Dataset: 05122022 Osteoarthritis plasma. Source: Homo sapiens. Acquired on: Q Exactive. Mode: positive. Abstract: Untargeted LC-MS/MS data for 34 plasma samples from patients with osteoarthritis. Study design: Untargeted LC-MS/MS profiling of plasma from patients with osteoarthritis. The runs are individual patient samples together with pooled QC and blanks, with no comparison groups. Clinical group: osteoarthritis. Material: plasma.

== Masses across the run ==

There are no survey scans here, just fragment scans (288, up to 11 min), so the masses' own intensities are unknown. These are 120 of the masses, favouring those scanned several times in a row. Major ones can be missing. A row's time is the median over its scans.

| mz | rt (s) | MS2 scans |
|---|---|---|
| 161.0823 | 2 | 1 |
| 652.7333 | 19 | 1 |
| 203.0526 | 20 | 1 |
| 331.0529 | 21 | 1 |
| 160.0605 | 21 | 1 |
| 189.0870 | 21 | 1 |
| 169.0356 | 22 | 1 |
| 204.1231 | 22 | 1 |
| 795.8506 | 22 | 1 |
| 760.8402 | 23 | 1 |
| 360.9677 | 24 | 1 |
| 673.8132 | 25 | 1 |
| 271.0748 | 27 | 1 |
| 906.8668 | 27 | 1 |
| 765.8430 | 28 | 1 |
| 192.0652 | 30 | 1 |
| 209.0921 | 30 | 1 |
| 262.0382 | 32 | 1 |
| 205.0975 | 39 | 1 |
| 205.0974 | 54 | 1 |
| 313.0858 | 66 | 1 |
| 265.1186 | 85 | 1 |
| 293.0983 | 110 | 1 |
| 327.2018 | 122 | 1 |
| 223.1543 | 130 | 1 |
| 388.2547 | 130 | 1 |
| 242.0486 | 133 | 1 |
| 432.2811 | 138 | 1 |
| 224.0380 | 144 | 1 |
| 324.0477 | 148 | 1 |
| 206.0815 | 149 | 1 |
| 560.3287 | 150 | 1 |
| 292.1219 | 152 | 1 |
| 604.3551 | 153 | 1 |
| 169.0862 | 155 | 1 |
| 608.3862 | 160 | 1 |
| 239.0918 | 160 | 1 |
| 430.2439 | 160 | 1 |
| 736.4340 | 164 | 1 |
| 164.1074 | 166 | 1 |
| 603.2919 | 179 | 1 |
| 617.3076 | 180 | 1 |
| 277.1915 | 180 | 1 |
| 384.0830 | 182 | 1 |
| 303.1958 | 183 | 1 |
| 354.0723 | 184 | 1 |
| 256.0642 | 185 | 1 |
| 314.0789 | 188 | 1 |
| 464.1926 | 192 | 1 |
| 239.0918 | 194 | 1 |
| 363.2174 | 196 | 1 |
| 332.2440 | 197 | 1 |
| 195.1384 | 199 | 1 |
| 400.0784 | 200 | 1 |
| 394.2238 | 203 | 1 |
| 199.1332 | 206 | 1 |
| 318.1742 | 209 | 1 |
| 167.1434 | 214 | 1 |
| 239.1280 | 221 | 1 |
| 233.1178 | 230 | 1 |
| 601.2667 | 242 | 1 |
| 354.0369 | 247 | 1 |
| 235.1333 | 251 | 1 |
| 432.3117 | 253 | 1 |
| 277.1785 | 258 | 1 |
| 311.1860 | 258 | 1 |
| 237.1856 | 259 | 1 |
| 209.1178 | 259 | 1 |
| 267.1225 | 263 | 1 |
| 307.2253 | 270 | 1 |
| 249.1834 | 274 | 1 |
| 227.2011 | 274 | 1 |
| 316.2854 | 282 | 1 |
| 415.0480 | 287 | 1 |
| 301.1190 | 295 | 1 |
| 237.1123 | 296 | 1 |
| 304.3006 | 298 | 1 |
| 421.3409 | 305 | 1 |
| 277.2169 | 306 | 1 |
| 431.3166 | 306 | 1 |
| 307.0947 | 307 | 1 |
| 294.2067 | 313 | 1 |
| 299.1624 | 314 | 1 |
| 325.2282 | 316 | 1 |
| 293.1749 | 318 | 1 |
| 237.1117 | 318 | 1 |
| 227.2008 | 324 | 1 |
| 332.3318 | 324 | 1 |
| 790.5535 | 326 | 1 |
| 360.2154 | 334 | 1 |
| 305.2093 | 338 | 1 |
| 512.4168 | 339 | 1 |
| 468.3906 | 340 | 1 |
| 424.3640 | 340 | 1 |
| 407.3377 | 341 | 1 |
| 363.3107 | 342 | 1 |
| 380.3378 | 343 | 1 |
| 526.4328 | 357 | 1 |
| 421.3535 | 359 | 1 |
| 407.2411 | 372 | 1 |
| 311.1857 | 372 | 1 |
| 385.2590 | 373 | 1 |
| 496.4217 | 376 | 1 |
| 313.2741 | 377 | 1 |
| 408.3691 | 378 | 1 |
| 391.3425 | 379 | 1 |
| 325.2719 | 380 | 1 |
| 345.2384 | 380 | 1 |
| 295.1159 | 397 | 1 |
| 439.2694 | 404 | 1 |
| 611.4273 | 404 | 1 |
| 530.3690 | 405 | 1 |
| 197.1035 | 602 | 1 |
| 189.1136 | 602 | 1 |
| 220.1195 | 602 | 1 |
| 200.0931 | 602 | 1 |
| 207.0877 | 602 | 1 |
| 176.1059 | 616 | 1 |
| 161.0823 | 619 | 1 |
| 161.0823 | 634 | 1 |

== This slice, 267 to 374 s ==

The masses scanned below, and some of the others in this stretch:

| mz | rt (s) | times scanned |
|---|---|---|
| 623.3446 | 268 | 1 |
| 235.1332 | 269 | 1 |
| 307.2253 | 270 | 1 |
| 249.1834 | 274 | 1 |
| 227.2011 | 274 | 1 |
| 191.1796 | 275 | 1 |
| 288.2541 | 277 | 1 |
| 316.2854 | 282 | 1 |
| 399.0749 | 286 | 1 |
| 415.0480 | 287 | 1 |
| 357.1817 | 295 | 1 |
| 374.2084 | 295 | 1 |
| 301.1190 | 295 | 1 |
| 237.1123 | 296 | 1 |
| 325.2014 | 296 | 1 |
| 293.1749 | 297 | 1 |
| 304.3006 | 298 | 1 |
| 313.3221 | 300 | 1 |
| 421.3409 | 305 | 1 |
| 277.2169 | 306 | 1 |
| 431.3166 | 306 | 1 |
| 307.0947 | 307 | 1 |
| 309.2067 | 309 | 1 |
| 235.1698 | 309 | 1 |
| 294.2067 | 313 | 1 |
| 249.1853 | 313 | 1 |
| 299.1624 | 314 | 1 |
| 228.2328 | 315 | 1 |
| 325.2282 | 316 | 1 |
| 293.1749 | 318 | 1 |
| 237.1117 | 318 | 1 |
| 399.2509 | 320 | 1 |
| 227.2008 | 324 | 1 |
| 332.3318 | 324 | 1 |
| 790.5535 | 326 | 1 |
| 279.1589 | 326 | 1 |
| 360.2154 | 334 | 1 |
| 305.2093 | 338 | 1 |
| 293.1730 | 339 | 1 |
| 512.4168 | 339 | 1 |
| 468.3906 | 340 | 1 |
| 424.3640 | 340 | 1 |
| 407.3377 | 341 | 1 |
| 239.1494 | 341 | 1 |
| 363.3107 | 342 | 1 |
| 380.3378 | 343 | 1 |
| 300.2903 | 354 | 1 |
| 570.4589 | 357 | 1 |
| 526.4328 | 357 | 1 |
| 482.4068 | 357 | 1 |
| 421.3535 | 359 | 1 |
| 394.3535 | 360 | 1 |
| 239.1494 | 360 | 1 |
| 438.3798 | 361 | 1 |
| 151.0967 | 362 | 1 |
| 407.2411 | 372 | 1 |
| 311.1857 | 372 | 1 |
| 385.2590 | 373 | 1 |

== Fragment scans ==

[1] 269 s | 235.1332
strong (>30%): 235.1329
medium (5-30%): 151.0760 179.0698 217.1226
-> C14H19O3+; most likely C14H18O3 as [M+H]+. No structure assigned. Estimated probability 0.85.
Structure candidates for C14H18O3 [M+H]+, most likely first: CC(C)=CCC=C1CCC2C(=O)OC(=O)C2C1 (0.05); 1-[2,4-dihydroxy-5-(3-methylbut-2-enyl)phenyl]propan-1-one, CCC(=O)c1cc(CC=C(C)C)c(O)cc1O (0.03); Cc1c(C)c2c(c(C=O)c1O)CCC(C)(C)O2 (0.03); not listed (0.89)
Assigned peaks: 151.0760 = C9H11O2+; 179.0698 = C10H11O3+; 217.1226 = C14H17O2+; 235.1329 = precursor

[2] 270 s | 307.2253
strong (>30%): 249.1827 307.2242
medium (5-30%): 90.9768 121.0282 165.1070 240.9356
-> C17H32NaO3+; most likely C17H32O3 as [M+Na]+. No structure assigned. Estimated probability 0.72.
Structure candidates for C17H32O3 [M+Na]+, most likely first: 2-tetradecyloxirane-2-carboxylic acid, CCCCCCCCCCCCCCC1(C(=O)O)CO1 (0.11); not listed (0.89)
Assigned peaks: 249.1827 = C14H26NaO2+; 307.2242 = precursor

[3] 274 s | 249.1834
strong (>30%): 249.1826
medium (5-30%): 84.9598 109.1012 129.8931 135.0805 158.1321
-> Ion formula C14H26NaO2+; adduct and structure open. Another ion of the same compound would help confirm this.

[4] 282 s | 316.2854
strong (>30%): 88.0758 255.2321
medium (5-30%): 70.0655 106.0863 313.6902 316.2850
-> [M+H]+ of C18H37NO3; probably N,N-bis(2-hydroxyethyl)tetradecanamide, CCCCCCCCCCCCCC(=O)N(CCO)CCO or a near isomer. Estimated probability 0.71.
Assigned peaks: 70.0655 = C4H8N+; 88.0758 = C4H10NO+; 106.0863 = C4H12NO2+; 255.2321 = C16H31O2+; 316.2850 = precursor

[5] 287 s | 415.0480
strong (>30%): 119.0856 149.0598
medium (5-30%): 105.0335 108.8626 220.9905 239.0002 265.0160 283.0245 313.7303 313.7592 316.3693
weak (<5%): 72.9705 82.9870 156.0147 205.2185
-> Formula candidates: C20H15O8S+ 0.68. If C20H15O8S+: peaks explained: 265.0160 C12H9O5S+, 239.0002 C10H7O5S+, 149.0598 C9H9O2+, 105.0335 C7H5O+.

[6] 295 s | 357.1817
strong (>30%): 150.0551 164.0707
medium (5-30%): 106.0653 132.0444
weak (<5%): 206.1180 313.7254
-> C20H25N2O4+; most likely C20H24N2O4 as [M+H]+. No structure assigned. Estimated probability 0.91. Likely class: Benzene and substituted derivatives.
Structure candidates for C20H24N2O4 [M+H]+, most likely first: CCCCOC(=O)Nc1ccc(Cc2ccc(NC(=O)OC)cc2)cc1 (0.17); not listed (0.83)
Assigned peaks: 106.0653 = C7H8N+; 132.0444 = C8H6NO+; 150.0551 = C8H8NO2+; 164.0707 = C9H10NO2+

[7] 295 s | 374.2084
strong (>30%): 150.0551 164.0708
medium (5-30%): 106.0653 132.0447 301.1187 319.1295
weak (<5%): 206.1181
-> Comes out with scan 6, and together they fit one molecule, C20H24N2O4, as [M+H]+ there and [M+NH4]+ here. That would make the ion C20H28N3O4+.
Structure candidates for C20H24N2O4 [M+NH4]+, most likely first: COC(=O)Nc1ccc(Cc2ccc(NC(=O)OC(C)(C)C)cc2)cc1 (in silico) (0.10); CCCCOC(=O)Nc1ccc(Cc2ccc(NC(=O)OC)cc2)cc1 (0.05); not listed (0.85)
Assigned peaks: 106.0653 = C7H8N+; 132.0447 = C8H6NO+; 150.0551 = C8H8NO2+; 164.0708 = C9H10NO2+; 206.1181 = C12H16NO2+; 301.1187 = C16H17N2O4+

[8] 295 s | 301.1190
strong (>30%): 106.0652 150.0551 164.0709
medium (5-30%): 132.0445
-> C16H17N2O4+; most likely C16H16N2O4 as [M+H]+. No structure assigned. Estimated probability 0.99.
Structure candidates for C16H16N2O4 [M+H]+, most likely first: COC(=O)Nc1ccc(Cc2ccc(NC(=O)O)cc2)cc1 (in silico) (0.12); not listed (0.88)
Assigned peaks: 106.0652 = C7H8N+; 132.0445 = C8H6NO+; 150.0551 = C8H8NO2+; 164.0709 = C9H10NO2+

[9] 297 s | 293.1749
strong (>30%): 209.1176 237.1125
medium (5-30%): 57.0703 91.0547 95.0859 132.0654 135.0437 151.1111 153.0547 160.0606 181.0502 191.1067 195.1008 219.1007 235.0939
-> C17H25O4+; most likely C17H24O4 as [M+H]+. No structure assigned. This scan alone may not settle the call. Estimated probability 0.78.
Assigned peaks: 57.0703 = C4H9+; 91.0547 = C7H7+; 95.0859 = C7H11+; 135.0437 = C8H7O2+; 151.1111 = C10H15O+; 153.0547 = C8H9O3+; 181.0502 = C9H9O4+; 191.1067 = C12H15O2+; 195.1008 = C11H15O3+; 209.1176 = C12H17O3+; 237.1125 = C13H17O4+

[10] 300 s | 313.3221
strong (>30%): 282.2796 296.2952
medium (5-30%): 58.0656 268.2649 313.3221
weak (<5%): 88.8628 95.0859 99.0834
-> C19H41N2O+; most likely C19H40N2O as [M+H]+. No structure assigned. Estimated probability 0.99.
Assigned peaks: 58.0656 = C3H8N+; 268.2649 = C17H34NO+; 282.2796 = C18H36NO+; 296.2952 = C19H38NO+; 313.3221 = precursor

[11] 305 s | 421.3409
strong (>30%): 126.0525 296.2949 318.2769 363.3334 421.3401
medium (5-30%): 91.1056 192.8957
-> [M+Na]+ of C23H46N2O3; probably pendecamaine, CCCCCCCCCCCCCCCC(=O)NCCC[N+](C)(C)CC(=O)[O-] or a near isomer. Estimated probability 0.78.
Assigned peaks: 126.0525 = C4H9NNaO2+; 296.2949 = C19H38NO+; 318.2769 = C19H37NNaO+; 363.3334 = C21H44N2NaO+; 421.3401 = precursor

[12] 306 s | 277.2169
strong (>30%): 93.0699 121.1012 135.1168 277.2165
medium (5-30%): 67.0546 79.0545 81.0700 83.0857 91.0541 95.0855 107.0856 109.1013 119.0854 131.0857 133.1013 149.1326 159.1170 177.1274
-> Ion formula C18H29O2+; adduct and structure open. Estimated probability 1.00.
Assigned peaks: 67.0546 = C5H7+; 79.0545 = C6H7+; 81.0700 = C6H9+; 83.0857 = C6H11+; 91.0541 = C7H7+; 93.0699 = C7H9+; 95.0855 = C7H11+; 107.0856 = C8H11+; 109.1013 = C8H13+; 119.0854 = C9H11+; 121.1012 = C9H13+; 131.0857 = C10H11+; 133.1013 = C10H13+; 135.1168 = C10H15+; 149.1326 = C11H17+; 159.1170 = C12H15+; 177.1274 = C12H17O+; 277.2165 = precursor

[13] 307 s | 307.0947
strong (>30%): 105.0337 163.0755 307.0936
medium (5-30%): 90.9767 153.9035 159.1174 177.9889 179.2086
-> C17H16NaO4+; most likely C17H16O4 as [M+Na]+. No structure assigned. Estimated probability 0.74.
Structure candidates for C17H16O4 [M+Na]+, most likely first: CC(COC(=O)c1ccccc1)OC(=O)c1ccccc1 (0.43); 3-benzoyloxypropyl benzoate, O=C(OCCCOC(=O)c1ccccc1)c1ccccc1 (0.10); not listed (0.47)
Assigned peaks: 105.0337 = C7H5O+; 163.0755 = C10H11O2+; 307.0936 = precursor

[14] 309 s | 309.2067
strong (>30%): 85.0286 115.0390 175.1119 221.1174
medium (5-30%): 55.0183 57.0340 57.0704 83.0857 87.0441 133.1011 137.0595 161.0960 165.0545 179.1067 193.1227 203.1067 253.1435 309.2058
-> C18H29O4+; most likely C18H28O4 as [M+H]+. No structure assigned. Estimated probability 0.84.
Assigned peaks: 55.0183 = C3H3O+; 57.0340 = C3H5O+; 57.0704 = C4H9+; 83.0857 = C6H11+; 85.0286 = C4H5O2+; 87.0441 = C4H7O2+; 115.0390 = C5H7O3+; 133.1011 = C10H13+; 137.0595 = C8H9O2+; 161.0960 = C11H13O+; 165.0545 = C9H9O3+; 175.1119 = C12H15O+; 179.1067 = C11H15O2+; 193.1227 = C12H17O2+; 221.1174 = C13H17O3+; 253.1435 = C14H21O4+; 309.2058 = precursor

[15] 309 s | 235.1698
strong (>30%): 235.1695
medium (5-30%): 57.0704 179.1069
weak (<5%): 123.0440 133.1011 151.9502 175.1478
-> Ion formula C15H23O2+; adduct and structure open. May be an in-source fragment. Estimated probability 1.00.
Assigned peaks: 57.0704 = C4H9+; 123.0440 = C7H7O2+; 179.1069 = C11H15O2+; 235.1695 = precursor

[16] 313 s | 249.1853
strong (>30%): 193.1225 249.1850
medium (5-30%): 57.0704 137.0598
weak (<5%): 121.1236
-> [M+H]+ of C16H24O2, probably 3',5'-Bis(tert-butyl)-4'-hydroxyacetophenone, CC(=O)c1cc(C(C)(C)C)c(O)c(C(C)(C)C)c1. Estimated probability 0.76.
Structure candidates for C16H24O2 [M+H]+, most likely first: 3',5'-Bis(tert-butyl)-4'-hydroxyacetophenone, CC(=O)c1cc(C(C)(C)C)c(O)c(C(C)(C)C)c1 (0.76); 1-(3,5-ditert-butyl-2-hydroxyphenyl)ethanone, CC(=O)c1cc(C(C)(C)C)cc(C(C)(C)C)c1O (0.03); 7-tert-butyl-2,2,8-trimethyl-3,4-dihydrochromen-6-ol, Cc1c2c(cc(O)c1C(C)(C)C)CCC(C)(C)O2 (0.03); not listed (0.18)
Assigned peaks: 57.0704 = C4H9+ (*C(C)(C)C); 137.0598 = C8H9O2+; 193.1225 = C12H17O2+ (*c1cc(C(C)=O)cc(C(C)(C)C)c1O); 249.1850 = precursor

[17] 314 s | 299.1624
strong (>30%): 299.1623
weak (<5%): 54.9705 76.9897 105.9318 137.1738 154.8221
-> Ion formula C17H24NaO3+; adduct and structure open. Another ion of the same compound would help confirm this.

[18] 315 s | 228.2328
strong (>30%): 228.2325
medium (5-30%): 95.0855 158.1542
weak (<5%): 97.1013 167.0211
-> C14H30NO+; most likely C14H29NO as [M+H]+. No structure assigned. Estimated probability 0.90.
Assigned peaks: 95.0855 = C7H11+; 97.1013 = C7H13+; 158.1542 = C9H20NO+; 228.2325 = precursor

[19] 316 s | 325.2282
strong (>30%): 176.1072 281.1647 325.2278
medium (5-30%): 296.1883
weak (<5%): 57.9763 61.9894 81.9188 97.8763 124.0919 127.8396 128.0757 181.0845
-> Ion formula C21H29N2O+; adduct and structure open. Estimated probability 1.00.
Assigned peaks: 176.1072 = C11H14NO+; 281.1647 = C18H21N2O+; 296.1883 = C19H24N2O+•; 325.2278 = precursor

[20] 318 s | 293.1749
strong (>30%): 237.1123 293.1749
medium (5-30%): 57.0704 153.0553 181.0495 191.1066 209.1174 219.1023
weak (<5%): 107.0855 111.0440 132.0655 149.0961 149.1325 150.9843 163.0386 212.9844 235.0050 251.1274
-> C17H25O4+; most likely C17H24O4 as [M+H]+. No structure assigned. This scan alone may not settle the call. Estimated probability 0.78.
Assigned peaks: 57.0704 = C4H9+; 107.0855 = C8H11+; 111.0440 = C6H7O2+; 149.0961 = C10H13O+; 149.1325 = C11H17+; 153.0553 = C8H9O3+; 163.0386 = C9H7O3+; 181.0495 = C9H9O4+; 191.1066 = C12H15O2+; 209.1174 = C12H17O3+; 219.1023 = C13H15O3+; 237.1123 = C13H17O4+; 251.1274 = C14H19O4+; 293.1749 = precursor

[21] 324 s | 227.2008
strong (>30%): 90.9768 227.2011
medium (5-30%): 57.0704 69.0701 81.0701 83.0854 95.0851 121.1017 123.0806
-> C14H27O2+; most likely C14H26O2 as [M+H]+. No structure assigned. Much of the strong signal is not assigned to this ion.

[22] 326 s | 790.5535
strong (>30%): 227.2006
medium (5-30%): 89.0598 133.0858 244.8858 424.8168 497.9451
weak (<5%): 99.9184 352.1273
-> Tentatively CCCCCCCCCCCC(=O)OCCOCCOCCOCCOCCOCCOCCOCCOCCOCCOCCOCCOCCO or a related isomer (C38H76O15, [M+NH4]+). Estimated probability 0.61.
Assigned peaks: 89.0598 = C4H9O2+; 133.0858 = C6H13O3+; 227.2006 = C14H27O2+

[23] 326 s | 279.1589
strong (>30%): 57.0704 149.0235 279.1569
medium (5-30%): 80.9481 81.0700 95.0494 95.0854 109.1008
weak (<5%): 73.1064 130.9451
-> Tentatively Dibutyl phthalate, CCCCOC(=O)c1ccccc1C(=O)OCCCC or a related isomer (C16H22O4, [M+H]+). Estimated probability 0.65.
Assigned peaks: 57.0704 = C4H9+; 81.0700 = C6H9+; 95.0494 = C6H7O+; 95.0854 = C7H11+; 109.1008 = C8H13+; 149.0235 = C8H5O3+; 279.1569 = precursor

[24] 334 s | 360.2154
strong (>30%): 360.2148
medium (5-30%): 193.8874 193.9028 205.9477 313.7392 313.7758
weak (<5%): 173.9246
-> Ion formula C19H31NNaO4+; adduct and structure open. Another ion of the same compound would help confirm this.

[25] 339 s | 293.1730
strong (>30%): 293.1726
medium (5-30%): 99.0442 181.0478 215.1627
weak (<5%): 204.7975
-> Ion formula probably C15H26NaO4+. Estimated probability 0.85.
Assigned peaks: 99.0442 = C5H7O2+; 181.0478 = C7H10NaO4+; 293.1726 = precursor

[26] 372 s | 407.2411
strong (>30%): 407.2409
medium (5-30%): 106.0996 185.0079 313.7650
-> Ion formula C21H36NaO6+; adduct and structure open. Another ion of the same compound would help confirm this.

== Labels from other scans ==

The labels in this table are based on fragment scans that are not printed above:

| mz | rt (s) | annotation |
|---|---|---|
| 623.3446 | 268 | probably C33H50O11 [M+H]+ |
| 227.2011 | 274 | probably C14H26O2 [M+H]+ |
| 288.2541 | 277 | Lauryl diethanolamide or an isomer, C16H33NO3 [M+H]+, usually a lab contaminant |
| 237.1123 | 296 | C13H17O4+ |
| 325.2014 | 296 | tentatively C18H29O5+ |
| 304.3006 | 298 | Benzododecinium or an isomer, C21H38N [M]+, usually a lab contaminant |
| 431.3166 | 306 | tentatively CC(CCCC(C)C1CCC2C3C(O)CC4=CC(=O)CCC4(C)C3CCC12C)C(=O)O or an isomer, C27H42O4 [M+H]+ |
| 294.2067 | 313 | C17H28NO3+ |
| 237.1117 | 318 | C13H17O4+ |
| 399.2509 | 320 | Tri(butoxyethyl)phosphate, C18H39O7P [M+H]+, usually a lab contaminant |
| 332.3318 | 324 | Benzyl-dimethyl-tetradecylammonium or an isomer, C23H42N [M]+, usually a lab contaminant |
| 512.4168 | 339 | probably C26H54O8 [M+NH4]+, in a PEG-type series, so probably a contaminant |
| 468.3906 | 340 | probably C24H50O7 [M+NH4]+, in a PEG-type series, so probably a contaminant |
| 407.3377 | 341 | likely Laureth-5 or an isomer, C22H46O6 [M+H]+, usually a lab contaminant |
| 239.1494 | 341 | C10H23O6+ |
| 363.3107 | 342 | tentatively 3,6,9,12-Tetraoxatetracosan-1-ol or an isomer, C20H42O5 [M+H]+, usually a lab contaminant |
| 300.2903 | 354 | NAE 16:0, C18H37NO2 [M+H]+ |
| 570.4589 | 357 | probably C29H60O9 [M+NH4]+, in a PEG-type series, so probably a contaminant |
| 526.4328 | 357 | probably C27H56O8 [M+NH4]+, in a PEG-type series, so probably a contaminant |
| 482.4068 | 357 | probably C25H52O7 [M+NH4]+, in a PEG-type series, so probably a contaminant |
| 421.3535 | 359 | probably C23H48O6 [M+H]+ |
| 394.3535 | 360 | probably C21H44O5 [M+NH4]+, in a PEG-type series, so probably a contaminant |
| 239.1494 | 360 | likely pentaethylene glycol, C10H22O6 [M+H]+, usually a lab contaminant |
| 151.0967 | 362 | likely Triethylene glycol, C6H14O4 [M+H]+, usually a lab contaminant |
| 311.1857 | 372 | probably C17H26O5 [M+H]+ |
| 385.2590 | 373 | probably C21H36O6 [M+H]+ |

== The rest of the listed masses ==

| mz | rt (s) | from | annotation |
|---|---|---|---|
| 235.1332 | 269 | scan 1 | probably C14H18O3 [M+H]+ |
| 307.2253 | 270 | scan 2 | probably C17H32O3 [M+Na]+ |
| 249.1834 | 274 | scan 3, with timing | probably [M+Na]+ of the molecule that gives 227.2011 (C14H26O2) |
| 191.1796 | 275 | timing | probably [M+H-2H2O]+ of the molecule that gives 227.2011 (C14H26O2) |
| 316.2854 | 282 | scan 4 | likely N,N-bis(2-hydroxyethyl)tetradecanamide or an isomer, C18H37NO3 [M+H]+, usually a lab contaminant |
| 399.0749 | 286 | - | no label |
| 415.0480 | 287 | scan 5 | no label |
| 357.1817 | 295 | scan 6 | probably C20H24N2O4 [M+H]+ |
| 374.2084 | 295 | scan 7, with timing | probably [M+NH4]+ of the molecule that gives 357.1817 (C20H24N2O4) |
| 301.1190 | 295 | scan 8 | probably C16H16N2O4 [M+H]+ |
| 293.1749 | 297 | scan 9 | probably C17H24O4 [M+H]+ |
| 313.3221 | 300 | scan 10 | probably C19H40N2O [M+H]+ |
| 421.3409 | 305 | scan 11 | likely pendecamaine or an isomer, C23H46N2O3 [M+Na]+, usually a lab contaminant |
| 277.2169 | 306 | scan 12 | C18H29O2+ |
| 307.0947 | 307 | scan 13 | probably C17H16O4 [M+Na]+ |
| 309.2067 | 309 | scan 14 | probably C18H28O4 [M+H]+ |
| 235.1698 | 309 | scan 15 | C15H23O2+ |
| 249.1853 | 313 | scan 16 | likely 3',5'-Bis(tert-butyl)-4'-hydroxyacetophenone, C16H24O2 [M+H]+, usually a lab contaminant |
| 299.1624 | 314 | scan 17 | probably C17H24NaO3+ |
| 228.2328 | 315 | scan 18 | probably C14H29NO [M+H]+ |
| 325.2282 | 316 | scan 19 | C21H29N2O+ |
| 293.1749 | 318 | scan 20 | probably C17H24O4 [M+H]+ |
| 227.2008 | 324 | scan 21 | probably C14H26O2 [M+H]+ (the spectrum may be mixed) |
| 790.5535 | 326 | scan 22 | tentatively CCCCCCCCCCCC(=O)OCCOCCOCCOCCOCCOCCOCCOCCOCCOCCOCCOCCOCCO or an isomer, C38H76O15 [M+NH4]+, usually a lab contaminant |
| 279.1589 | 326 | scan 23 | tentatively Dibutyl phthalate or an isomer, C16H22O4 [M+H]+, usually a lab contaminant |
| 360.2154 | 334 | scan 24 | probably C19H31NNaO4+ |
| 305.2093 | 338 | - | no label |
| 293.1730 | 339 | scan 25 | tentatively C15H26NaO4+ |
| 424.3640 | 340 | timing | probably [M+NH4]+ of the molecule that gives 407.3377 (likely Laureth-5 or an isomer), usually a lab contaminant |
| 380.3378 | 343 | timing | probably [M+NH4]+ of the molecule that gives 363.3107 (tentatively 3,6,9,12-Tetraoxatetracosan-1-ol or an isomer), usually a lab contaminant |
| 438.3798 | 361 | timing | probably [M+NH4]+ of the molecule that gives 421.3535 (C23H48O6) |
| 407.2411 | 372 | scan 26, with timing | probably [M+Na]+ of the molecule that gives 385.2590 (C21H36O6) |

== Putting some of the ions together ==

- At 274 s, 3 masses probably come from one molecule, C14H26O2: 227.2011 [M+H]+, 249.1834 [M+Na]+ and 191.1796 [M+H-2H2O]+.
- At 295 s, 2 masses probably come from one molecule, C20H24N2O4: 357.1817 [M+H]+ and 374.2084 [M+NH4]+.
- At 341 s, 2 masses probably come from one molecule, likely Laureth-5 or an isomer (C22H46O6), usually a lab contaminant: 407.3377 [M+H]+ and 424.3640 [M+NH4]+.
- At 342 s, 2 masses probably come from one molecule, tentatively 3,6,9,12-Tetraoxatetracosan-1-ol or an isomer (C20H42O5), usually a lab contaminant: 363.3107 [M+H]+ and 380.3378 [M+NH4]+.
- At 359 s, 2 masses probably come from one molecule, C23H48O6: 421.3535 [M+H]+ and 438.3798 [M+NH4]+.
- At 373 s, 2 masses probably come from one molecule, C21H36O6: 385.2590 [M+H]+ and 407.2411 [M+Na]+.